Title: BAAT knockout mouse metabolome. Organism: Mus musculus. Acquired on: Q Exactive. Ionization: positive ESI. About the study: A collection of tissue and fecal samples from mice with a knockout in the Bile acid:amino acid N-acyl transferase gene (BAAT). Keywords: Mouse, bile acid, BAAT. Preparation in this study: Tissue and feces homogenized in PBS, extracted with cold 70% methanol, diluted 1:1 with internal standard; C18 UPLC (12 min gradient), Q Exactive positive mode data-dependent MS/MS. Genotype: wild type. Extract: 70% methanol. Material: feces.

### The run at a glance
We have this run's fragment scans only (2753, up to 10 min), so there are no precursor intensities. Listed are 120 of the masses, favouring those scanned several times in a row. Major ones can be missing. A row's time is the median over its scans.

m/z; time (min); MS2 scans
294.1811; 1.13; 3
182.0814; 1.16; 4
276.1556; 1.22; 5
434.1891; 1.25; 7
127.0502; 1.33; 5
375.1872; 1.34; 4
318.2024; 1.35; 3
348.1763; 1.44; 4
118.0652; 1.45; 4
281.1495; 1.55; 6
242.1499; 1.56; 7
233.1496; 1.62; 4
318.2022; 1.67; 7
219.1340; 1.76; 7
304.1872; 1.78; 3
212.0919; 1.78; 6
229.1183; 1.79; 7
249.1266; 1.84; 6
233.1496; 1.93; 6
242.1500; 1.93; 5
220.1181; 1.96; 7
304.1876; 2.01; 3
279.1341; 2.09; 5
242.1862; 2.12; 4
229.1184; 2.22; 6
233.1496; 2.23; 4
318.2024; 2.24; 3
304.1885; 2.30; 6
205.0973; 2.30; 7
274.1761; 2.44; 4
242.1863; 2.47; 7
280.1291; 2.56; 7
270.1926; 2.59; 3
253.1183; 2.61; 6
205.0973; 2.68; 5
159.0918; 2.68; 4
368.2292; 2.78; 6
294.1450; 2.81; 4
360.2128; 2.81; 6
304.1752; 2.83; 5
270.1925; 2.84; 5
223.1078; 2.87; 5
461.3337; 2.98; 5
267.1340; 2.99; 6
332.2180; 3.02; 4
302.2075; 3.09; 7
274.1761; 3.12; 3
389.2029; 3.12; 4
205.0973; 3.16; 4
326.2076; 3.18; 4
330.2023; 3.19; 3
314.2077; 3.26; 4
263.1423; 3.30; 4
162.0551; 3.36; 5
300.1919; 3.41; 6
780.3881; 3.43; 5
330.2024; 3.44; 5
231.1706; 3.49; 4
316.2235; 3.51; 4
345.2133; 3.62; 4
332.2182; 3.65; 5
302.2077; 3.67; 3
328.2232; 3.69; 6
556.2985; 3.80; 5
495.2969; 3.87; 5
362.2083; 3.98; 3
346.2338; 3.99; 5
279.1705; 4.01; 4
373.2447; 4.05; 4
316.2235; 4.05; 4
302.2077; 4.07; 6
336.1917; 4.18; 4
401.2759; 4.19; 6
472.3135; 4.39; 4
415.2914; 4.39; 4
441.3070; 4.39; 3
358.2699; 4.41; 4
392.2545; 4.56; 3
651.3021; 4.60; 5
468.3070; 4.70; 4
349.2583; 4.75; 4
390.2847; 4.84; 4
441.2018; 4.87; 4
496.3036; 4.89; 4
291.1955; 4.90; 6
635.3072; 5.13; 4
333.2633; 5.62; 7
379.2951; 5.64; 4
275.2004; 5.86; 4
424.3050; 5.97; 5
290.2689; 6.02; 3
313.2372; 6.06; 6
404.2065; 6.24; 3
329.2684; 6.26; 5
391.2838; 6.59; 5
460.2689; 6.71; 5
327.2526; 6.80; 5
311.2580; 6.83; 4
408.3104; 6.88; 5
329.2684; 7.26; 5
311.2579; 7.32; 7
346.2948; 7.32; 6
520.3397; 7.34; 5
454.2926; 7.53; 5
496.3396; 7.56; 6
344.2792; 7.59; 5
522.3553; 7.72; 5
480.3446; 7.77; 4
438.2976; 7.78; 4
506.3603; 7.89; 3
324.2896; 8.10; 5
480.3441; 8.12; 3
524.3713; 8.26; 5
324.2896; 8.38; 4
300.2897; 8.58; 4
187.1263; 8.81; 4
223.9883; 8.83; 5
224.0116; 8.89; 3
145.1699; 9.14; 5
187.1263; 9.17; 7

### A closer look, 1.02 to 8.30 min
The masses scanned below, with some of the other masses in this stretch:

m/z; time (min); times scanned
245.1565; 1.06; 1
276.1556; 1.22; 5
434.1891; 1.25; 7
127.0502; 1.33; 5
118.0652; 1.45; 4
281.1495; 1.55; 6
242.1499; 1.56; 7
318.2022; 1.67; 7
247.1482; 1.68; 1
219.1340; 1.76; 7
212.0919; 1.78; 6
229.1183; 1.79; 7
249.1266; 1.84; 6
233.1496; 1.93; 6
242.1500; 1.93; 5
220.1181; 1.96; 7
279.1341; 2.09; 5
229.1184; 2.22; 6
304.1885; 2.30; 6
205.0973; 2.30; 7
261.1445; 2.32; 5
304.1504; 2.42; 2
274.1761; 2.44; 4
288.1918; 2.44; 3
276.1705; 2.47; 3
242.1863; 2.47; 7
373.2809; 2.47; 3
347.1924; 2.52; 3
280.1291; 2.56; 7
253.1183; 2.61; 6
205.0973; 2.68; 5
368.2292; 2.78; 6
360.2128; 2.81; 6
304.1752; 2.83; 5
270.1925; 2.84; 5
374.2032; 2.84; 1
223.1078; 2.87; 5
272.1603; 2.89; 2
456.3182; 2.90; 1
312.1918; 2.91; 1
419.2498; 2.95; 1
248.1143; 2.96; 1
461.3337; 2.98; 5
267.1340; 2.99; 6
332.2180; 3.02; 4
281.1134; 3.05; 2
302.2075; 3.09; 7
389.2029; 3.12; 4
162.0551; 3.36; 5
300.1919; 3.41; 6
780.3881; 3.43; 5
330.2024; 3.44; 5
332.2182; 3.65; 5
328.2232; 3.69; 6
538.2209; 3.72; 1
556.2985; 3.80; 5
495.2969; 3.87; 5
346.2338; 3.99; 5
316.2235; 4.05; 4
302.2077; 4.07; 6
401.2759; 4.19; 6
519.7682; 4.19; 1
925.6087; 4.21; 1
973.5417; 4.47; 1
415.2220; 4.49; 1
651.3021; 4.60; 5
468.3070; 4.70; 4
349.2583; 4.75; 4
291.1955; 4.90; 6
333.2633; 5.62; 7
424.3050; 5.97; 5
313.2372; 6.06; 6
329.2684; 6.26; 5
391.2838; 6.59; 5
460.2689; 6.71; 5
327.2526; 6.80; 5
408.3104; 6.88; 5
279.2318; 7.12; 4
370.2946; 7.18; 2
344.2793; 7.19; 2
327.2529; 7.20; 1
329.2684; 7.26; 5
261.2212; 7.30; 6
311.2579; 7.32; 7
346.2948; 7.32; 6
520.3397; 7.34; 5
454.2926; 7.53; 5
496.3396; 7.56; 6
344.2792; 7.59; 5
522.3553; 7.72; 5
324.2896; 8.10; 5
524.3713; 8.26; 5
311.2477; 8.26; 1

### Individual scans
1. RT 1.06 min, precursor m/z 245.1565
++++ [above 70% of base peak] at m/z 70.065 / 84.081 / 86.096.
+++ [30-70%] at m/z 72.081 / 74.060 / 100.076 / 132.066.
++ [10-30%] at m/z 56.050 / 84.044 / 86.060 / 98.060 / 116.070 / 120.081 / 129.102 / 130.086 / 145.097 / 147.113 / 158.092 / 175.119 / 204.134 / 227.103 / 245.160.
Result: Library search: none. No formula scored well. Fragments with one fitting formula: 147.113 C6H15N2O2+, 86.096 C5H12N+, 74.060 C3H8NO+, 72.081 C4H10N+. Possible markers: 86.096 (leucine or isoleucine immonium).

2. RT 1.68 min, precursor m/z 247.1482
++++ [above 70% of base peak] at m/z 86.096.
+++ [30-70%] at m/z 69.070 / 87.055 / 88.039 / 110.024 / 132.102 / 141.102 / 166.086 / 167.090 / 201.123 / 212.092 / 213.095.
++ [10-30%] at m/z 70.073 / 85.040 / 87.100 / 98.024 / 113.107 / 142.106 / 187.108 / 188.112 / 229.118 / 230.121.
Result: C10H20N3O4+; most likely C10H19N3O4 as [M+H]+. No structure assigned. Likely class: Carboxylic acids and derivatives. What was isolated is the M+1 isotope of that ion.

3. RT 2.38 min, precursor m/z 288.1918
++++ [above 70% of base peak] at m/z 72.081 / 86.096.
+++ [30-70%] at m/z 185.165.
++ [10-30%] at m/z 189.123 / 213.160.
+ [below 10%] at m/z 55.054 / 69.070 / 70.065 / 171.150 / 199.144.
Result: C13H26N3O4+; most likely C13H25N3O4 as [M+H]+. No structure assigned. Likely class: Polypeptides.
Annotated peaks:
- m/z 213.160 C11H21N2O2+ (loss of C2H5NO2)
- m/z 199.144 C10H19N2O2+ (loss of C3H7NO2)
- m/z 189.123 C8H17N2O3+ (loss of C5H9NO)
- m/z 185.165 C10H21N2O+
- m/z 171.150 C9H19N2O+
- m/z 86.096 C5H12N+
- m/z 72.081 C4H10N+
- m/z 70.065 C4H8N+
- m/z 69.070 C5H9+
- m/z 55.054 C4H7+
Possible structures for C13H25N3O4 [M+H]+ (probability):
- 43% Ile-Val-Gly, CCC(C)C(N)C(=O)NC(C(=O)NCC(=O)O)C(C)C
- 4% Val-Ile-Gly, CCC(C)C(NC(=O)C(N)C(C)C)C(=O)NCC(=O)O
- 53% something else

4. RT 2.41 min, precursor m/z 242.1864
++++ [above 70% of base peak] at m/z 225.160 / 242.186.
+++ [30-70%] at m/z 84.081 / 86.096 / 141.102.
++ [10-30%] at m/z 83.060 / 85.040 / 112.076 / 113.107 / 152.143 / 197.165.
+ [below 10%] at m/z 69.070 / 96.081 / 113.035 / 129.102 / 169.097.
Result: C12H24N3O2+; most likely C12H23N3O2 as [M+H]+. No structure assigned.
Annotated peaks:
- m/z 242.186 precursor
- m/z 225.160 C12H21N2O2+ (loss of NH3)
- m/z 197.165 C11H21N2O+ (loss of CH3NO)
- m/z 169.097 C8H13N2O2+ (loss of C4H11N)
- m/z 152.143 C10H18N+ (loss of C2H6N2O2)
- m/z 141.102 C7H13N2O+
- m/z 129.102 C6H13N2O+
- m/z 113.107 C6H13N2+
- m/z 113.035 C4H5N2O2+
- m/z 112.076 C6H10NO+
- m/z 96.081 C6H10N+
- m/z 86.096 C5H12N+
- m/z 85.040 C3H5N2O+
- m/z 84.081 C5H10N+
- m/z 83.060 C4H7N2+
- m/z 69.070 C5H9+
Possible structures for C12H23N3O2 [M+H]+ (probability):
- 40% 3-(4-aminobutyl)-6-(2-methylpropyl)piperazine-2,5-dione, CC(C)CC1NC(=O)C(CCCCN)NC1=O
- 10% 3-(4-aminobutyl)-6-[(2S)-butan-2-yl]piperazine-2,5-dione, CCC(C)C1NC(=O)C(CCCCN)NC1=O (in silico)
- 50% something else

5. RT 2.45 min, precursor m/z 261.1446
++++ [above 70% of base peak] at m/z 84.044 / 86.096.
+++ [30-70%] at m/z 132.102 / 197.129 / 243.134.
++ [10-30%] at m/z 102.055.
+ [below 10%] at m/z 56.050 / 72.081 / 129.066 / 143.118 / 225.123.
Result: C11H21N2O5+; most likely C11H20N2O5 as [M+H]+. No structure assigned. Likely class: Carboxylic acids and derivatives.
Annotated peaks:
- m/z 243.134 C11H19N2O4+ (loss of H2O)
- m/z 225.123 C11H17N2O3+ (loss of 2 H2O)
- m/z 197.129 C10H17N2O2+ (loss of CH2O2 + H2O)
- m/z 143.118 C7H15N2O+
- m/z 132.102 C6H14NO2+
- m/z 129.066 C5H9N2O2+
- m/z 102.055 C4H8NO2+
- m/z 86.096 C5H12N+
- m/z 84.044 C4H6NO+
- m/z 72.081 C4H10N+
- m/z 56.050 C3H6N+
Possible structures for C11H20N2O5 [M+H]+ (probability):
- 43% glutamylisoleucine, CCC(C)C(NC(=O)C(N)CCC(=O)O)C(=O)O
- 3% Glu-Leu, CC(C)CC(NC(=O)C(N)CCC(=O)O)C(=O)O
- 3% gamma-Glu-Ile, CCC(C)C(NC(=O)CCC(N)C(=O)O)C(=O)O
- 51% something else

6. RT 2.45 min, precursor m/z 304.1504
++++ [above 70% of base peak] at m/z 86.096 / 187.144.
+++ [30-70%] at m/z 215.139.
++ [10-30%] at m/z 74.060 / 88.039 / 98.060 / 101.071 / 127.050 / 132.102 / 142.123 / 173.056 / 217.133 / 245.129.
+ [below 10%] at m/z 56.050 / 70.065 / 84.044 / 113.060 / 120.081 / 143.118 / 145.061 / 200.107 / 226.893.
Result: C12H22N3O6+; most likely C12H21N3O6 as [M+H]+. No structure assigned.
Annotated peaks:
- m/z 215.139 C10H19N2O3+ (loss of C2H3NO3)
- m/z 187.144 C9H19N2O2+
- m/z 173.056 C6H9N2O4+
- m/z 145.061 C5H9N2O3+
- m/z 143.118 C7H15N2O+
- m/z 142.123 C8H16NO+
- m/z 132.102 C6H14NO2+
- m/z 127.050 C5H7N2O2+
- m/z 120.081 C8H10N+
- m/z 113.060 C6H9O2+
- m/z 101.071 C4H9N2O+
- m/z 98.060 C5H8NO+
- m/z 88.039 C3H6NO2+
- m/z 86.096 C5H12N+
- m/z 84.044 C4H6NO+
- m/z 74.060 C3H8NO+
- m/z 70.065 C4H8N+
- m/z 56.050 C3H6N+

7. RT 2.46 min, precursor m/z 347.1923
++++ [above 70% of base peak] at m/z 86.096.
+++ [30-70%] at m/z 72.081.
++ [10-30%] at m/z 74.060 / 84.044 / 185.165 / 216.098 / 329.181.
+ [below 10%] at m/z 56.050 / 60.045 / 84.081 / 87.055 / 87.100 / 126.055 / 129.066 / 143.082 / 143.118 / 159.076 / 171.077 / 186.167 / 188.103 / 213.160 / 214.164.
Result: C14H27N4O6+; most likely C14H26N4O6 as [M+H]+. No structure assigned.
Annotated peaks:
- m/z 216.098 C8H14N3O4+
- m/z 213.160 C11H21N2O2+
- m/z 188.103 C7H14N3O3+
- m/z 185.165 C10H21N2O+
- m/z 171.077 C7H11N2O3+
- m/z 159.076 C6H11N2O3+
- m/z 143.118 C7H15N2O+
- m/z 143.082 C6H11N2O2+
- m/z 129.066 C5H9N2O2+
- m/z 126.055 C6H8NO2+
- m/z 87.055 C3H7N2O+
- m/z 86.096 C5H12N+
- m/z 84.081 C5H10N+
- m/z 84.044 C4H6NO+
- m/z 74.060 C3H8NO+
- m/z 72.081 C4H10N+
- m/z 60.045 C2H6NO+
- m/z 56.050 C3H6N+

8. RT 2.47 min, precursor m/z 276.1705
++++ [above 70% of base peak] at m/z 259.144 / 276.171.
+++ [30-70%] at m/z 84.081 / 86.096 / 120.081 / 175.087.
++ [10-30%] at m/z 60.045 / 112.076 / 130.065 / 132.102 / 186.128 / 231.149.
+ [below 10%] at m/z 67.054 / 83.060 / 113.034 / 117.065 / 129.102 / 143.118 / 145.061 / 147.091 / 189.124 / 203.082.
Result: Composition C15H22N3O2+; not identified further. Likely class: Carboxylic acids and derivatives.
Annotated peaks:
- m/z 276.171 precursor
- m/z 259.144 C15H19N2O2+ (loss of NH3)
- m/z 231.149 C14H19N2O+ (loss of CH3NO)
- m/z 203.082 C11H11N2O2+ (loss of C4H11N)
- m/z 186.128 C13H16N+ (loss of C2H6N2O2)
- m/z 175.087 C10H11N2O+
- m/z 147.091 C9H11N2+
- m/z 143.118 C7H15N2O+
- m/z 132.102 C6H14NO2+
- m/z 130.065 C9H8N+
- m/z 129.102 C6H13N2O+
- m/z 120.081 C8H10N+
- m/z 117.065 C4H9N2O2+
- m/z 113.034 C4H5N2O2+
- m/z 112.076 C6H10NO+
- m/z 86.096 C5H12N+
- m/z 84.081 C5H10N+
- m/z 83.060 C4H7N2+
- m/z 67.054 C5H7+
- m/z 60.045 C2H6NO+
Possible structures for C15H21N3O2 [M+H]+ (probability):
- 41% 3-(4-aminobutyl)-6-benzylpiperazine-2,5-dione, NCCCCC1NC(=O)C(Cc2ccccc2)NC1=O
- 59% something else

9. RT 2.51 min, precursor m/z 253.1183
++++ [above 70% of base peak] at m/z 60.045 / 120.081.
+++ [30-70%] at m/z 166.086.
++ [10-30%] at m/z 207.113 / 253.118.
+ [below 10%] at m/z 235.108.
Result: Tentative: Ser-phe (C12H16N2O4, [M+H]+), NC(CO)C(=O)NC(Cc1ccccc1)C(=O)O, or a close isomer. Belongs to Organic acids and derivatives > Carboxylic acids and derivatives.
Annotated peaks:
- m/z 253.118 precursor
- m/z 235.108 C12H15N2O3+ (loss of H2O)
- m/z 207.113 C11H15N2O2+ (loss of CH2O2)
- m/z 166.086 C9H12NO2+ (loss of C3H5NO2)
- m/z 120.081 C8H10N+
- m/z 60.045 C2H6NO+

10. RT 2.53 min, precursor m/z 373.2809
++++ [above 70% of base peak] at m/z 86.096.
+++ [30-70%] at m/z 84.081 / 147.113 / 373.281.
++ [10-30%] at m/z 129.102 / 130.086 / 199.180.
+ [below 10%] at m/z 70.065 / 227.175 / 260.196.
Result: Neutral formula C18H36N4O4 ([M+H]+); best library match isoleucylisoleucyllysine, SMILES CCC(C)C(N)C(=O)NC(C(=O)NC(CCCCN)C(=O)O)C(C)CC. A positional isomer or stereoisomer could give the same spectrum. Belongs to Organic Polymers > Polypeptides.
Annotated peaks:
- m/z 373.281 precursor
- m/z 260.196 C12H26N3O3+
- m/z 227.175 C12H23N2O2+
- m/z 199.180 C11H23N2O+
- m/z 147.113 C6H15N2O2+
- m/z 130.086 C6H12NO2+
- m/z 129.102 C6H13N2O+
- m/z 86.096 C5H12N+
- m/z 84.081 C5H10N+
- m/z 70.065 C4H8N+

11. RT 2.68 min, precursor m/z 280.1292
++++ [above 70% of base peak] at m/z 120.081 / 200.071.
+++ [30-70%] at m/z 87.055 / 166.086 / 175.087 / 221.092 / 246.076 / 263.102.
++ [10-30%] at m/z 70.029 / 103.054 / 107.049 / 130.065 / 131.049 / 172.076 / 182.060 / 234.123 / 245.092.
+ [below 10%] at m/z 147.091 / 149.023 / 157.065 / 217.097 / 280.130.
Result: asparaginyl-phenylalanine, C13H17N3O4, [M+H]+, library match (level 2). SMILES NC(=O)CC(N)C(=O)NC(Cc1ccccc1)C(=O)O. Belongs to Carboxylic acids and derivatives.
Annotated peaks:
- m/z 280.130 precursor
- m/z 263.102 C13H15N2O4+ (loss of NH3)
- m/z 245.092 C13H13N2O3+ (loss of H2O + NH3)
- m/z 234.123 C12H16N3O2+ (loss of CH2O2)
- m/z 221.092 C11H13N2O3+ (loss of C2H5NO)
- m/z 217.097 C12H13N2O2+ (loss of CH5NO2)
- m/z 200.071 C12H10NO2+
- m/z 182.060 C12H8NO+
- m/z 175.087 C10H11N2O+
- m/z 172.076 C11H10NO+
- m/z 166.086 C9H12NO2+
- m/z 157.065 C11H9O+
- m/z 149.023 C8H5O3+
- m/z 131.049 C9H7O+
- m/z 130.065 C9H8N+
- m/z 120.081 C8H10N+ phenylalanine immonium
- m/z 107.049 C7H7O+
- m/z 103.054 C8H7+
- m/z 87.055 C3H7N2O+

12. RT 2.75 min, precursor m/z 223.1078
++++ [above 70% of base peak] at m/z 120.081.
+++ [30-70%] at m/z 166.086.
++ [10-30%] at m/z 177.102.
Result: [M+H]+, C11H14N2O3, NCC(=O)NC(Cc1ccccc1)C(=O)O, Glycyl-L-phenylalanine [level 2]. Belongs to Organic acids and derivatives > Carboxylic acids and derivatives.
Annotated peaks:
- m/z 177.102 C10H13N2O+ (loss of CH2O2)
- m/z 166.086 C9H12NO2+ (loss of C2H3NO)
- m/z 120.081 C8H10N+ phenylalanine immonium

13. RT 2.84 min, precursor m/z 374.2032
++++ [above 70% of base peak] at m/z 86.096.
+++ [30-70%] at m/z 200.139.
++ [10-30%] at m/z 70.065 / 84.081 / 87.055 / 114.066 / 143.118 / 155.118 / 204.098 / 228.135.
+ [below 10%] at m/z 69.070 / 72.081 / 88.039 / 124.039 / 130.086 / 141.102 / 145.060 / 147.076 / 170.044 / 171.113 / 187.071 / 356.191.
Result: C15H28N5O6+; most likely C15H27N5O6 as [M+H]+. No structure assigned. Likely class: Polypeptides.
Annotated peaks:
- m/z 228.135 C10H18N3O3+
- m/z 204.098 C7H14N3O4+
- m/z 200.139 C9H18N3O2+
- m/z 187.071 C7H11N2O4+
- m/z 171.113 C8H15N2O2+
- m/z 170.044 C7H8NO4+
- m/z 155.118 C8H15N2O+
- m/z 147.076 C5H11N2O3+
- m/z 145.060 C5H9N2O3+
- m/z 143.118 C7H15N2O+
- m/z 141.102 C7H13N2O+
- m/z 130.086 C6H12NO2+
- m/z 124.039 C6H6NO2+
- m/z 114.066 C4H8N3O+
- m/z 88.039 C3H6NO2+
- m/z 87.055 C3H7N2O+
- m/z 86.096 C5H12N+
- m/z 84.081 C5H10N+
- m/z 72.081 C4H10N+
- m/z 70.065 C4H8N+
- m/z 69.070 C5H9+

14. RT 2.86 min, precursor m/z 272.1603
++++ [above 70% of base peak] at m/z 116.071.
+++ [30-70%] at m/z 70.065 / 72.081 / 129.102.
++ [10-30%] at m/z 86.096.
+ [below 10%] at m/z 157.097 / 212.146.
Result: C12H22N3O4+; most likely C12H21N3O4 as [M+H]+. No structure assigned.
Annotated peaks:
- m/z 157.097 C7H13N2O2+
- m/z 129.102 C6H13N2O+
- m/z 116.071 C5H10NO2+
- m/z 86.096 C5H12N+
- m/z 72.081 C4H10N+
- m/z 70.065 C4H8N+
Possible structures for C12H21N3O4 [M+H]+ (probability):
- 8% Val-Gly-Pro, CC(C)C(N)C(=O)NCC(=O)N1CCCC1C(=O)O
- 8% Gly-Val-Pro, CC(C)C(NC(=O)CN)C(=O)N1CCCC1C(=O)O
- 84% something else

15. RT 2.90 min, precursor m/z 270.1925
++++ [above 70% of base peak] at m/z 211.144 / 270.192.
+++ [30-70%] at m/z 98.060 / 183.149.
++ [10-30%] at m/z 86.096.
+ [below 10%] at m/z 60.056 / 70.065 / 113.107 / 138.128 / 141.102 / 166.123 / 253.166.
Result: C12H24N5O2+; most likely C12H23N5O2 as [M+H]+. No structure assigned. Likely class: Carboxylic acids and derivatives.
Annotated peaks:
- m/z 270.192 precursor
- m/z 253.166 C12H21N4O2+ (loss of NH3)
- m/z 211.144 C11H19N2O2+ (loss of CH5N3)
- m/z 183.149 C10H19N2O+ (loss of C2H5N3O)
- m/z 166.123 C10H16NO+
- m/z 141.102 C7H13N2O+
- m/z 138.128 C9H16N+
- m/z 113.107 C6H13N2+
- m/z 98.060 C5H8NO+
- m/z 86.096 C5H12N+
- m/z 70.065 C4H8N+
Possible structures for C12H23N5O2 [M+H]+ (probability):
- 44% cyclo(L-Leu-Arg), CC(C)CC1NC(=O)C(CCCNC(=N)N)NC1=O
- 7% CCC(C)C1NC(=O)C(CCCNC(=N)N)NC1=O (in silico)
- 49% something else

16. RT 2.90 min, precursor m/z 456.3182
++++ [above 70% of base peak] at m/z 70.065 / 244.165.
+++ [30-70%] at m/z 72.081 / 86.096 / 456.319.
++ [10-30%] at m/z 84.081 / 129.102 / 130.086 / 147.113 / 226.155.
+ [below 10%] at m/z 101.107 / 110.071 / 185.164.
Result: Composition C22H42N5O5+; not identified further. Likely class: Polypeptides.
Annotated peaks:
- m/z 456.319 precursor
- m/z 244.165 C11H22N3O3+
- m/z 226.155 C11H20N3O2+
- m/z 185.164 C10H21N2O+
- m/z 147.113 C6H15N2O2+
- m/z 130.086 C6H12NO2+
- m/z 129.102 C6H13N2O+
- m/z 110.071 C5H8N3+
- m/z 101.107 C5H13N2+
- m/z 86.096 C5H12N+
- m/z 84.081 C5H10N+
- m/z 72.081 C4H10N+
- m/z 70.065 C4H8N+

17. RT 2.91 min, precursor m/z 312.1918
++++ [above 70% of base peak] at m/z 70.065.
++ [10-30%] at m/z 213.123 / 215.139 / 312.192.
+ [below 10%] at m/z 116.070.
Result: C15H26N3O4+; most likely C15H25N3O4 as [M+H]+. No structure assigned. Likely class: Polypeptides.
Annotated peaks:
- m/z 312.192 precursor
- m/z 215.139 C10H19N2O3+ (loss of C5H7NO)
- m/z 213.123 C10H17N2O3+ (loss of C5H9NO)
- m/z 116.070 C5H10NO2+
- m/z 70.065 C4H8N+
Possible structures for C15H25N3O4 [M+H]+ (probability):
- 39% Pro-Pro-Val, CC(C)C(NC(=O)C1CCCN1C(=O)C1CCCN1)C(=O)O
- 11% Val-pro-pro, CC(C)C(N)C(=O)N1CCCC1C(=O)N1CCCC1C(=O)O
- 7% Pro-Val-Pro, CC(C)C(NC(=O)C1CCCN1)C(=O)N1CCCC1C(=O)O
- 43% something else

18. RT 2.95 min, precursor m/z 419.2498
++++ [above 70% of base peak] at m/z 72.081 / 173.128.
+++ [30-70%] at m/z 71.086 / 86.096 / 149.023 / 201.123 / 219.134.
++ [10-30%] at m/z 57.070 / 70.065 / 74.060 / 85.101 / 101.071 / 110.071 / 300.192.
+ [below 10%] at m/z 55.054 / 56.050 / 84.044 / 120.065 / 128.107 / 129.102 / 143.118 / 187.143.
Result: C18H35N4O7+; most likely C18H34N4O7 as [M+H]+. No structure assigned.
Annotated peaks:
- m/z 300.192 C14H26N3O4+
- m/z 219.134 C9H19N2O4+
- m/z 201.123 C9H17N2O3+
- m/z 187.143 C9H19N2O2+
- m/z 173.128 C8H17N2O2+
- m/z 149.023 C8H5O3+
- m/z 143.118 C7H15N2O+
- m/z 129.102 C6H13N2O+
- m/z 128.107 C7H14NO+
- m/z 120.065 C4H10NO3+
- m/z 110.071 C5H8N3+
- m/z 101.071 C4H9N2O+
- m/z 86.096 C5H12N+
- m/z 85.101 C6H13+
- m/z 84.044 C4H6NO+
- m/z 74.060 C3H8NO+
- m/z 72.081 C4H10N+
- m/z 71.086 C5H11+
- m/z 70.065 C4H8N+
- m/z 57.070 C4H9+
- m/z 56.050 C3H6N+
- m/z 55.054 C4H7+

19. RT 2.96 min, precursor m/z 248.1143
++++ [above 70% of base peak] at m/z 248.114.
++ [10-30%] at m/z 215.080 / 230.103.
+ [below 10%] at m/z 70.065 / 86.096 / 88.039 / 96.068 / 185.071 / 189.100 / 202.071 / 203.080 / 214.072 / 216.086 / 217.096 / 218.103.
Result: C11H14N5O2+; most likely C11H13N5O2 as [M+H]+. No structure assigned.
Annotated peaks:
- m/z 248.114 precursor
- m/z 230.103 C11H12N5O+ (loss of H2O)
- m/z 218.103 C10H12N5O+ (loss of CH2O)
- m/z 217.096 C10H11N5O+•
- m/z 215.080 C10H9N5O+•
- m/z 214.072 C10H8N5O+
- m/z 88.039 C3H6NO2+
- m/z 70.065 C4H8N+
Possible structures for C11H13N5O2 [M+H]+ (probability):
- 17% CC(CO)c1cn2c3nc[nH]c3c(=O)n(C)c2n1 (in silico)
- 83% something else

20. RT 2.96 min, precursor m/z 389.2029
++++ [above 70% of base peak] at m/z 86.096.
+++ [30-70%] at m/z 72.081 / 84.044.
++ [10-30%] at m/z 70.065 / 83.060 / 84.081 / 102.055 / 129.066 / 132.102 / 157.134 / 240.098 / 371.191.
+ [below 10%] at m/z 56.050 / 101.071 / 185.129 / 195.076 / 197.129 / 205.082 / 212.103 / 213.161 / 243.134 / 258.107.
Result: C16H29N4O7+; most likely C16H28N4O7 as [M+H]+. No structure assigned.
Annotated peaks:
- m/z 371.191 C16H27N4O6+ (loss of H2O)
- m/z 243.134 C11H19N2O4+
- m/z 240.098 C10H14N3O4+
- m/z 213.161 C11H21N2O2+
- m/z 212.103 C9H14N3O3+
- m/z 205.082 C7H13N2O5+
- m/z 197.129 C10H17N2O2+
- m/z 195.076 C9H11N2O3+
- m/z 185.129 C9H17N2O2+
- m/z 157.134 C8H17N2O+
- m/z 132.102 C6H14NO2+
- m/z 129.066 C5H9N2O2+
- m/z 102.055 C4H8NO2+
- m/z 101.071 C4H9N2O+
- m/z 86.096 C5H12N+
- m/z 84.081 C5H10N+
- m/z 84.044 C4H6NO+
- m/z 83.060 C4H7N2+
- m/z 72.081 C4H10N+
- m/z 70.065 C4H8N+
- m/z 56.050 C3H6N+
Possible structures for C16H28N4O7 [M+H]+ (probability):
- 6% Gln-Glu-Ile, CCC(C)C(NC(=O)C(CCC(=O)O)NC(=O)C(N)CCC(N)=O)C(=O)O
- 4% Glu-Gln-Ile, CCC(C)C(NC(=O)C(CCC(N)=O)NC(=O)C(N)CCC(=O)O)C(=O)O
- 90% something else

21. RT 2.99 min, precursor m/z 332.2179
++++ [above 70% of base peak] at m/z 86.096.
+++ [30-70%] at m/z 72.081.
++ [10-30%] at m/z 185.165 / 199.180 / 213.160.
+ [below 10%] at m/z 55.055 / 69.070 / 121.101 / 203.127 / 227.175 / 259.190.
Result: C15H30N3O5+; most likely C15H29N3O5 as [M+H]+. No structure assigned.
Annotated peaks:
- m/z 259.190 C14H27O4+ (loss of CH3N3O)
- m/z 227.175 C12H23N2O2+
- m/z 213.160 C11H21N2O2+
- m/z 203.127 C10H19O4+
- m/z 199.180 C11H23N2O+
- m/z 185.165 C10H21N2O+
- m/z 121.101 C9H13+
- m/z 86.096 C5H12N+
- m/z 72.081 C4H10N+
- m/z 69.070 C5H9+
- m/z 55.055 C4H7+
Possible structures for C15H29N3O5 [M+H]+ (probability):
- 12% Leu-Val-Thr, CC(C)CC(N)C(=O)NC(C(=O)NC(C(=O)O)C(C)O)C(C)C
- 8% Ile-Val-Thr, CCC(C)C(N)C(=O)NC(C(=O)NC(C(=O)O)C(C)O)C(C)C
- 80% something else

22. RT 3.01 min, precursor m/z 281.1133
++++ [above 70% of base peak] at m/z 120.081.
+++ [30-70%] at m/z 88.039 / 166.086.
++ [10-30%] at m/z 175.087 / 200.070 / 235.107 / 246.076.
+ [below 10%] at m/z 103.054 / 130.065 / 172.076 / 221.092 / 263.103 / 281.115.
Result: Level 2: Asp-Phe | C13H16N2O5 | [M+H]+ | NC(CC(=O)O)C(=O)NC(Cc1ccccc1)C(=O)O. Class: Organic acids and derivatives > Carboxylic acids and derivatives.
Annotated peaks:
- m/z 281.115 precursor
- m/z 263.103 C13H15N2O4+ (loss of H2O)
- m/z 246.076 C13H12NO4+ (loss of H2O + NH3)
- m/z 235.107 C12H15N2O3+ (loss of CH2O2)
- m/z 221.092 C11H13N2O3+ (loss of C2H4O2)
- m/z 200.070 C12H10NO2+
- m/z 175.087 C10H11N2O+
- m/z 172.076 C11H10NO+
- m/z 166.086 C9H12NO2+
- m/z 130.065 C9H8N+
- m/z 120.081 C8H10N+ phenylalanine immonium
- m/z 103.054 C8H7+
- m/z 88.039 C3H6NO2+

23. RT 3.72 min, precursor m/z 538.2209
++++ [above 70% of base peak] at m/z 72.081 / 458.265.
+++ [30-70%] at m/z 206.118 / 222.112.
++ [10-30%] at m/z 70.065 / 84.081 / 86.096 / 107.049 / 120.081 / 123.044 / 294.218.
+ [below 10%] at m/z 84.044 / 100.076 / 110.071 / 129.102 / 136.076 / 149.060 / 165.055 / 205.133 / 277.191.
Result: C25H36N3O8S+; most likely C25H35N3O8S as [M+H]+. No structure assigned. A better scan would help confirm this.
Annotated peaks:
- m/z 458.265 C25H36N3O5+ (loss of SO3)
- m/z 294.218 C16H28N3O2+
- m/z 277.191 C16H25N2O2+
- m/z 222.112 C12H16NO3+
- m/z 206.118 C12H16NO2+
- m/z 205.133 C12H17N2O+
- m/z 165.055 C9H9O3+
- m/z 149.060 C9H9O2+
- m/z 136.076 C8H10NO+
- m/z 129.102 C6H13N2O+
- m/z 123.044 C7H7O2+
- m/z 120.081 C8H10N+
- m/z 110.071 C5H8N3+
- m/z 107.049 C7H7O+
- m/z 100.076 C5H10NO+
- m/z 86.096 C5H12N+
- m/z 84.081 C5H10N+
- m/z 84.044 C4H6NO+
- m/z 72.081 C4H10N+
- m/z 70.065 C4H8N+

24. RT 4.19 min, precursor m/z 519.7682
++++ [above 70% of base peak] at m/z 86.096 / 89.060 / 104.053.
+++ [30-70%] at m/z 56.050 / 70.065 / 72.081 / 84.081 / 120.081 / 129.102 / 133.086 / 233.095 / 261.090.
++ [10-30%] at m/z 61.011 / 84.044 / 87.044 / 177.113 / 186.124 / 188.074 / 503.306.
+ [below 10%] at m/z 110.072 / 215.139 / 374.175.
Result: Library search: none. No formula scored well. Fragments with one fitting formula: 133.086 C6H13O3+, 129.102 C6H13N2O+, 120.081 C8H10N+, 110.072 C5H8N3+, 89.060 C4H9O2+, 87.044 C4H7O2+, 86.096 C5H12N+, 84.081 C5H10N+, 84.044 C4H6NO+, 72.081 C4H10N+, 70.065 C4H8N+, 56.050 C3H6N+. Possible markers: 133.086 (polyethylene glycol unit), 120.081 (phenylalanine immonium), 89.060 (polyethylene glycol unit).

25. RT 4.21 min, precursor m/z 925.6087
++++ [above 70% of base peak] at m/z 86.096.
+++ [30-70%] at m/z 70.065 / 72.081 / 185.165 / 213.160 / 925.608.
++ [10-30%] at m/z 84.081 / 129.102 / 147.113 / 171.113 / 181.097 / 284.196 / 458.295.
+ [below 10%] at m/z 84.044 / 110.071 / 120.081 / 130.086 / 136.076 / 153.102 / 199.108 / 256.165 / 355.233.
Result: C44H81N10O11+; most likely C44H80N10O11 as [M+H]+. No structure assigned.
Annotated peaks:
- m/z 925.608 precursor
- m/z 458.295 C20H44NO10+
- m/z 284.196 C14H26N3O3+
- m/z 256.165 C12H22N3O3+
- m/z 213.160 C11H21N2O2+
- m/z 199.108 C9H15N2O3+
- m/z 185.165 C10H21N2O+
- m/z 181.097 C9H13N2O2+
- m/z 171.113 C8H15N2O2+
- m/z 153.102 C8H13N2O+
- m/z 147.113 C6H15N2O2+
- m/z 136.076 C8H10NO+
- m/z 130.086 C6H12NO2+
- m/z 129.102 C6H13N2O+
- m/z 120.081 C8H10N+
- m/z 110.071 C5H8N3+
- m/z 86.096 C5H12N+
- m/z 84.081 C5H10N+
- m/z 84.044 C4H6NO+
- m/z 72.081 C4H10N+
- m/z 70.065 C4H8N+

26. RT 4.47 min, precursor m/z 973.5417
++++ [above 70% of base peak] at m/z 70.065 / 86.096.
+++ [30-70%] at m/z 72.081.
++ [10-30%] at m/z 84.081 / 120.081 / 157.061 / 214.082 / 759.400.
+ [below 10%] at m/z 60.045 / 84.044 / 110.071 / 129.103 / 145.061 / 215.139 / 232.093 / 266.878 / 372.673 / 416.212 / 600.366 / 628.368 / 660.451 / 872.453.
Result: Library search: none. No formula scored well. Fragments with one fitting formula: 157.061 C6H9N2O3+, 145.061 C5H9N2O3+, 129.103 C6H13N2O+, 120.081 C8H10N+, 110.071 C5H8N3+, 86.096 C5H12N+, 84.081 C5H10N+, 84.044 C4H6NO+, 72.081 C4H10N+, 70.065 C4H8N+, 60.045 C2H6NO+. Possible markers: 86.096 (leucine or isoleucine immonium), 70.065 (proline immonium).

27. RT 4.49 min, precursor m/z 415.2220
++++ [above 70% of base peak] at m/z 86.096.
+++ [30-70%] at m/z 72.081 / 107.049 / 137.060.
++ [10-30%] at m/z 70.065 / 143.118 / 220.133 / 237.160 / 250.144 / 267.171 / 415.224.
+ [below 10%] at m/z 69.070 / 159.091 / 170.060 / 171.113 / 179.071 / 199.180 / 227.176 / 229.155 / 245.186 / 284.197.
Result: C23H31N2O5+; most likely C23H30N2O5 as [M+H]+. No structure assigned. A better scan would help confirm this.
Annotated peaks:
- m/z 415.224 precursor
- m/z 267.171 C14H23N2O3+
- m/z 250.144 C14H20NO3+
- m/z 245.186 C12H25N2O3+
- m/z 237.160 C13H21N2O2+
- m/z 229.155 C11H21N2O3+
- m/z 220.133 C13H18NO2+
- m/z 199.180 C11H23N2O+
- m/z 179.071 C10H11O3+
- m/z 171.113 C8H15N2O2+
- m/z 170.060 C11H8NO+
- m/z 159.091 C10H11N2+
- m/z 143.118 C7H15N2O+
- m/z 137.060 C8H9O2+
- m/z 107.049 C7H7O+
- m/z 86.096 C5H12N+
- m/z 72.081 C4H10N+
- m/z 70.065 C4H8N+
- m/z 69.070 C5H9+
Possible structures for C23H30N2O5 [M+H]+ (probability):
- 17% COc1cc(CCC(=O)NCCCCNC(=O)CCc2ccc(O)cc2)ccc1O (in silico)
- 83% something else

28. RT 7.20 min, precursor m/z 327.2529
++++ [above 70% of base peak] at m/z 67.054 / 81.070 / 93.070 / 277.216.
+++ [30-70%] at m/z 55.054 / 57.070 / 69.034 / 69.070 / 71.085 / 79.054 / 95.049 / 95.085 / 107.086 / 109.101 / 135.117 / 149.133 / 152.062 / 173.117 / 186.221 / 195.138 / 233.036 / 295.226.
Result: C19H35O4+; most likely C19H34O4 as [M+H]+. No structure assigned. Likely class: Fatty Acyls.
Annotated peaks:
- m/z 295.226 C18H31O3+ (loss of CH4O)
- m/z 277.216 C18H29O2+
- m/z 195.138 C12H19O2+
- m/z 173.117 C9H17O3+
- m/z 149.133 C11H17+
- m/z 135.117 C10H15+
- m/z 109.101 C8H13+
- m/z 107.086 C8H11+
- m/z 95.085 C7H11+
- m/z 95.049 C6H7O+
- m/z 93.070 C7H9+
- m/z 81.070 C6H9+
- m/z 79.054 C6H7+
- m/z 71.085 C5H11+
- m/z 69.070 C5H9+
- m/z 69.034 C4H5O+
- m/z 67.054 C5H7+
- m/z 57.070 C4H9+
- m/z 55.054 C4H7+

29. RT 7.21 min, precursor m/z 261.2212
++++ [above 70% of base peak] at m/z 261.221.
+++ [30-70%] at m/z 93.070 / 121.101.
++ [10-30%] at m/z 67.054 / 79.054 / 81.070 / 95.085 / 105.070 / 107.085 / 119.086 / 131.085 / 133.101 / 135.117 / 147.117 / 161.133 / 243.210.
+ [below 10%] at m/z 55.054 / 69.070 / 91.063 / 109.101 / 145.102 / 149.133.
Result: Composition C18H29O+; not identified further.
Annotated peaks:
- m/z 261.221 precursor
- m/z 243.210 C18H27+ (loss of H2O)
- m/z 161.133 C12H17+
- m/z 149.133 C11H17+
- m/z 147.117 C11H15+
- m/z 145.102 C11H13+
- m/z 135.117 C10H15+
- m/z 133.101 C10H13+
- m/z 131.085 C10H11+
- m/z 121.101 C9H13+
- m/z 119.086 C9H11+
- m/z 109.101 C8H13+
- m/z 107.085 C8H11+
- m/z 105.070 C8H9+
- m/z 95.085 C7H11+
- m/z 93.070 C7H9+
- m/z 81.070 C6H9+
- m/z 79.054 C6H7+
- m/z 69.070 C5H9+
- m/z 67.054 C5H7+
- m/z 55.054 C4H7+

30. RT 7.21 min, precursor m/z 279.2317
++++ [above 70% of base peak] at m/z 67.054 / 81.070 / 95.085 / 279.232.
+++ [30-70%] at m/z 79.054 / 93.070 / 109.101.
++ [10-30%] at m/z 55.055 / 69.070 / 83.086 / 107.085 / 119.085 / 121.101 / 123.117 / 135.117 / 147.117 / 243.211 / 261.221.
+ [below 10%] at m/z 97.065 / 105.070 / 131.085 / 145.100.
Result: Composition C18H31O2+; not identified further. Likely class: Fatty Acyls.
Annotated peaks:
- m/z 279.232 precursor
- m/z 261.221 C18H29O+ (loss of H2O)
- m/z 243.211 C18H27+ (loss of 2 H2O)
- m/z 147.117 C11H15+
- m/z 145.100 C11H13+
- m/z 135.117 C10H15+
- m/z 131.085 C10H11+
- m/z 123.117 C9H15+
- m/z 121.101 C9H13+
- m/z 119.085 C9H11+
- m/z 109.101 C8H13+
- m/z 107.085 C8H11+
- m/z 105.070 C8H9+
- m/z 97.065 C6H9O+
- m/z 95.085 C7H11+
- m/z 93.070 C7H9+
- m/z 83.086 C6H11+
- m/z 81.070 C6H9+
- m/z 79.054 C6H7+
- m/z 69.070 C5H9+
- m/z 67.054 C5H7+
- m/z 55.055 C4H7+

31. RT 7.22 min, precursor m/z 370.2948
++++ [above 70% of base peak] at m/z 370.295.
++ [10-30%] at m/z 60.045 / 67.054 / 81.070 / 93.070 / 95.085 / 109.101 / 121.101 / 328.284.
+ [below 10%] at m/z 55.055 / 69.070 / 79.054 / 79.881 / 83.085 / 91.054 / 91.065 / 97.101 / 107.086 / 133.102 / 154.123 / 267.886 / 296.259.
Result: Ion formula probably C21H40NO4+.
Annotated peaks:
- m/z 370.295 precursor
- m/z 328.284 C19H38NO3+ (loss of C2H2O)
- m/z 296.259 C18H34NO2+ (loss of C3H6O2)
- m/z 154.123 C9H16NO+
- m/z 133.102 C10H13+
- m/z 121.101 C9H13+
- m/z 109.101 C8H13+
- m/z 107.086 C8H11+
- m/z 97.101 C7H13+
- m/z 95.085 C7H11+
- m/z 93.070 C7H9+
- m/z 91.054 C7H7+
- m/z 83.085 C6H11+
- m/z 81.070 C6H9+
- m/z 79.054 C6H7+
- m/z 69.070 C5H9+
- m/z 67.054 C5H7+
- m/z 60.045 C2H6NO+
- m/z 55.055 C4H7+

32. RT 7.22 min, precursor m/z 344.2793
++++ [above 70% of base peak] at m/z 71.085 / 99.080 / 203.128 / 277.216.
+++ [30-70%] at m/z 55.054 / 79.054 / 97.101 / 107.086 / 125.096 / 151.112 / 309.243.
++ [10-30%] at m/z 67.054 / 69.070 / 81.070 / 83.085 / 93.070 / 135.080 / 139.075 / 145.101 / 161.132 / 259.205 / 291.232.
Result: Comes out with scan 28, and the two masses fit one molecule, C19H34O4, as [M+H]+ there and [M+NH4]+ here. So this ion is probably C19H38NO4+.
Annotated peaks:
- m/z 309.243 C19H33O3+ (loss of H2O + NH3)
- m/z 291.232 C19H31O2+ (loss of 2 H2O + NH3)
- m/z 277.216 C18H29O2+
- m/z 203.128 C10H19O4+
- m/z 161.132 C12H17+
- m/z 151.112 C10H15O+
- m/z 145.101 C11H13+
- m/z 139.075 C8H11O2+
- m/z 135.080 C9H11O+
- m/z 125.096 C8H13O+
- m/z 107.086 C8H11+
- m/z 99.080 C6H11O+
- m/z 97.101 C7H13+
- m/z 93.070 C7H9+
- m/z 83.085 C6H11+
- m/z 81.070 C6H9+
- m/z 79.054 C6H7+
- m/z 71.085 C5H11+
- m/z 69.070 C5H9+
- m/z 67.054 C5H7+
- m/z 55.054 C4H7+

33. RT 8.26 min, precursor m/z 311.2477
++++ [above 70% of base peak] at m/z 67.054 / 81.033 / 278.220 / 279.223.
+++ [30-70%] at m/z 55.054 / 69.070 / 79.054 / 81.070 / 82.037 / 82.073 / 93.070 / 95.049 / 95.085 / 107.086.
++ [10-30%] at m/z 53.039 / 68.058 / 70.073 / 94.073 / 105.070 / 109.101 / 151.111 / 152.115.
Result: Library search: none. No formula scored well. Mass differences fit CH4O to 279.223. Fragments with one fitting formula: 109.101 C8H13+, 107.086 C8H11+, 105.070 C8H9+, 95.085 C7H11+, 95.049 C6H7O+, 93.070 C7H9+, 81.070 C6H9+, 81.033 C5H5O+, 79.054 C6H7+, 69.070 C5H9+, 67.054 C5H7+, 55.054 C4H7+, 53.039 C4H5+.

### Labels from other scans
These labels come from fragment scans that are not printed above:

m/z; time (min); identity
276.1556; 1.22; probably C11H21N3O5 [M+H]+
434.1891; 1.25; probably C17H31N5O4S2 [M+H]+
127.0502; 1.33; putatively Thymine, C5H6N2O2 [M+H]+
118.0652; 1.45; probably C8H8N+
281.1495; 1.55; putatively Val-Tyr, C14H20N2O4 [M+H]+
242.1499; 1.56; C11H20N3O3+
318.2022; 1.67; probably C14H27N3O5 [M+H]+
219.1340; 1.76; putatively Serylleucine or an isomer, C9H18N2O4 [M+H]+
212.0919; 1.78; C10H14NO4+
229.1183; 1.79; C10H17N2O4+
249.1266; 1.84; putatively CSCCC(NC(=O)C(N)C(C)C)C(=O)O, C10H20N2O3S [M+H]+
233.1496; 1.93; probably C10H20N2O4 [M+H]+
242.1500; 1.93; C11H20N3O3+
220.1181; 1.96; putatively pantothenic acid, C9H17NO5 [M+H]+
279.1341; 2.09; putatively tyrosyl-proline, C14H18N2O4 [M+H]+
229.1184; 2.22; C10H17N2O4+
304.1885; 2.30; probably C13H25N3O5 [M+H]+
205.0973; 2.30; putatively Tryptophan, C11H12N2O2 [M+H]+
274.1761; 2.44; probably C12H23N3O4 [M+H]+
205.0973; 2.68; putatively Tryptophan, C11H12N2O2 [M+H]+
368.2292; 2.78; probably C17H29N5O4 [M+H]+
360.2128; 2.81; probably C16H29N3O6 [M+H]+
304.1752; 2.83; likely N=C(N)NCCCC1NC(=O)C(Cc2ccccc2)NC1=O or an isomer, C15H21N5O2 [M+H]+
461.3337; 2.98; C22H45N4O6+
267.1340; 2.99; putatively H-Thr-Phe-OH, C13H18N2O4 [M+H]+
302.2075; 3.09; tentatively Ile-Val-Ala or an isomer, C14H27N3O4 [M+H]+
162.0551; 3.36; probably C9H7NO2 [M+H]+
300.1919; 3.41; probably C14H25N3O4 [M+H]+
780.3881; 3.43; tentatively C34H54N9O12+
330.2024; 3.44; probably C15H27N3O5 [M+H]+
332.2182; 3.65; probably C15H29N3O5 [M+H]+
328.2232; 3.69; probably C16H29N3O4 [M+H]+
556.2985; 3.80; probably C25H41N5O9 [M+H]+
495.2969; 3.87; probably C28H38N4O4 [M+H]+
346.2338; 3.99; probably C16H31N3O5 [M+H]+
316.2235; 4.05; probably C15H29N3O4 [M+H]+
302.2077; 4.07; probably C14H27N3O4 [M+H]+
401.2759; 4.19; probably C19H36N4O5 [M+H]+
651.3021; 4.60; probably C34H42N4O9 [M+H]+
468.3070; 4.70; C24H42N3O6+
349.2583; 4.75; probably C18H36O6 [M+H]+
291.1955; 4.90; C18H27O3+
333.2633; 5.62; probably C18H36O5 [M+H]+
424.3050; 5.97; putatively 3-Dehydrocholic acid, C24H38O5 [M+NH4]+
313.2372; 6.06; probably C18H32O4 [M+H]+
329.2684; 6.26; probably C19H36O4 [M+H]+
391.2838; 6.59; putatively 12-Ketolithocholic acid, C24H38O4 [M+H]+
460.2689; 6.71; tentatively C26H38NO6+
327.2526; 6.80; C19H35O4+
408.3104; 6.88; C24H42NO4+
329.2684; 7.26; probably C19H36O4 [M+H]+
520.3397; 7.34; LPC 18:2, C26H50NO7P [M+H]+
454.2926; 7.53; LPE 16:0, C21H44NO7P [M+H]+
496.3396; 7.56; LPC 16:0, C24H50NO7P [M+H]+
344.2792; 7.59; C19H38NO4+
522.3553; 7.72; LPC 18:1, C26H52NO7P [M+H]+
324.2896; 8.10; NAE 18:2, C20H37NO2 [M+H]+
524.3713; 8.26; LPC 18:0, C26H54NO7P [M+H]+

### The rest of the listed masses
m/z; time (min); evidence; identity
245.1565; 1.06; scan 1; unknown
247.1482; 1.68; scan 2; perhaps an isotope peak of C10H20N3O4+
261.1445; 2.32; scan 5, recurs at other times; probably C11H20N2O5 [M+H]+ (perhaps background, or a peak's tail)
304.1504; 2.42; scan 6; probably C12H21N3O6 [M+H]+
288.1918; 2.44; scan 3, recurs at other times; probably C13H25N3O4 [M+H]+ (perhaps background, or a peak's tail)
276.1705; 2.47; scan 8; C15H22N3O2+
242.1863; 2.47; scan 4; probably C12H23N3O2 [M+H]+
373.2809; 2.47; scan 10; putatively isoleucylisoleucyllysine or an isomer, C18H36N4O4 [M+H]+
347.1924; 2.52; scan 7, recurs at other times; probably C14H26N4O6 [M+H]+ (perhaps background, or a peak's tail)
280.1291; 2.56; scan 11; putatively asparaginyl-phenylalanine, C13H17N3O4 [M+H]+
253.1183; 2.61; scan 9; tentatively Ser-phe or an isomer, C12H16N2O4 [M+H]+
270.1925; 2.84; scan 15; probably C12H23N5O2 [M+H]+
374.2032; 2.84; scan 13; probably C15H27N5O6 [M+H]+
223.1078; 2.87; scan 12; putatively Glycyl-L-phenylalanine, C11H14N2O3 [M+H]+
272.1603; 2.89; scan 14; probably C12H21N3O4 [M+H]+
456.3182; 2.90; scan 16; C22H42N5O5+
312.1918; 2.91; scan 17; probably C15H25N3O4 [M+H]+
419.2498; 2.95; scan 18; probably C18H34N4O7 [M+H]+
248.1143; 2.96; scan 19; probably C11H13N5O2 [M+H]+
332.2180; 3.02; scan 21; probably C15H29N3O5 [M+H]+
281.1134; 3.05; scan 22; putatively Asp-Phe, C13H16N2O5 [M+H]+
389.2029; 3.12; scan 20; probably C16H28N4O7 [M+H]+
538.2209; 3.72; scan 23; probably C25H35N3O8S [M+H]+
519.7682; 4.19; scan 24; unknown
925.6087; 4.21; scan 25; probably C44H80N10O11 [M+H]+
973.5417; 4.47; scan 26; unknown
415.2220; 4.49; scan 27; probably C23H30N2O5 [M+H]+
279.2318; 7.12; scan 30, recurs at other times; C18H31O2+ (perhaps background, or a peak's tail)
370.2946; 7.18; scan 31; tentatively C21H40NO4+
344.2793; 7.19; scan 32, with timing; probably [M+NH4]+ of the molecule that gives 327.2529 (C19H34O4)
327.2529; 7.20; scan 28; probably C19H34O4 [M+H]+
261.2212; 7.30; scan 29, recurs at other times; C18H29O+ (perhaps background, or a peak's tail)
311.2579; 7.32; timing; probably [M+H-H2O]+ of the molecule that gives 329.2684 (C19H36O4)
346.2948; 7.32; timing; probably [M+NH4]+ of the molecule that gives 329.2684 (C19H36O4)
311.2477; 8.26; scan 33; unknown

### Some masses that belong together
- At 7.20 min, 2 masses probably come from one molecule, C19H34O4: 327.2529 [M+H]+ and 344.2793 [M+NH4]+.
- At 7.26 min, 3 masses probably come from one molecule, C19H36O4: 329.2684 [M+H]+, 346.2948 [M+NH4]+ and 311.2579 [M+H-H2O]+.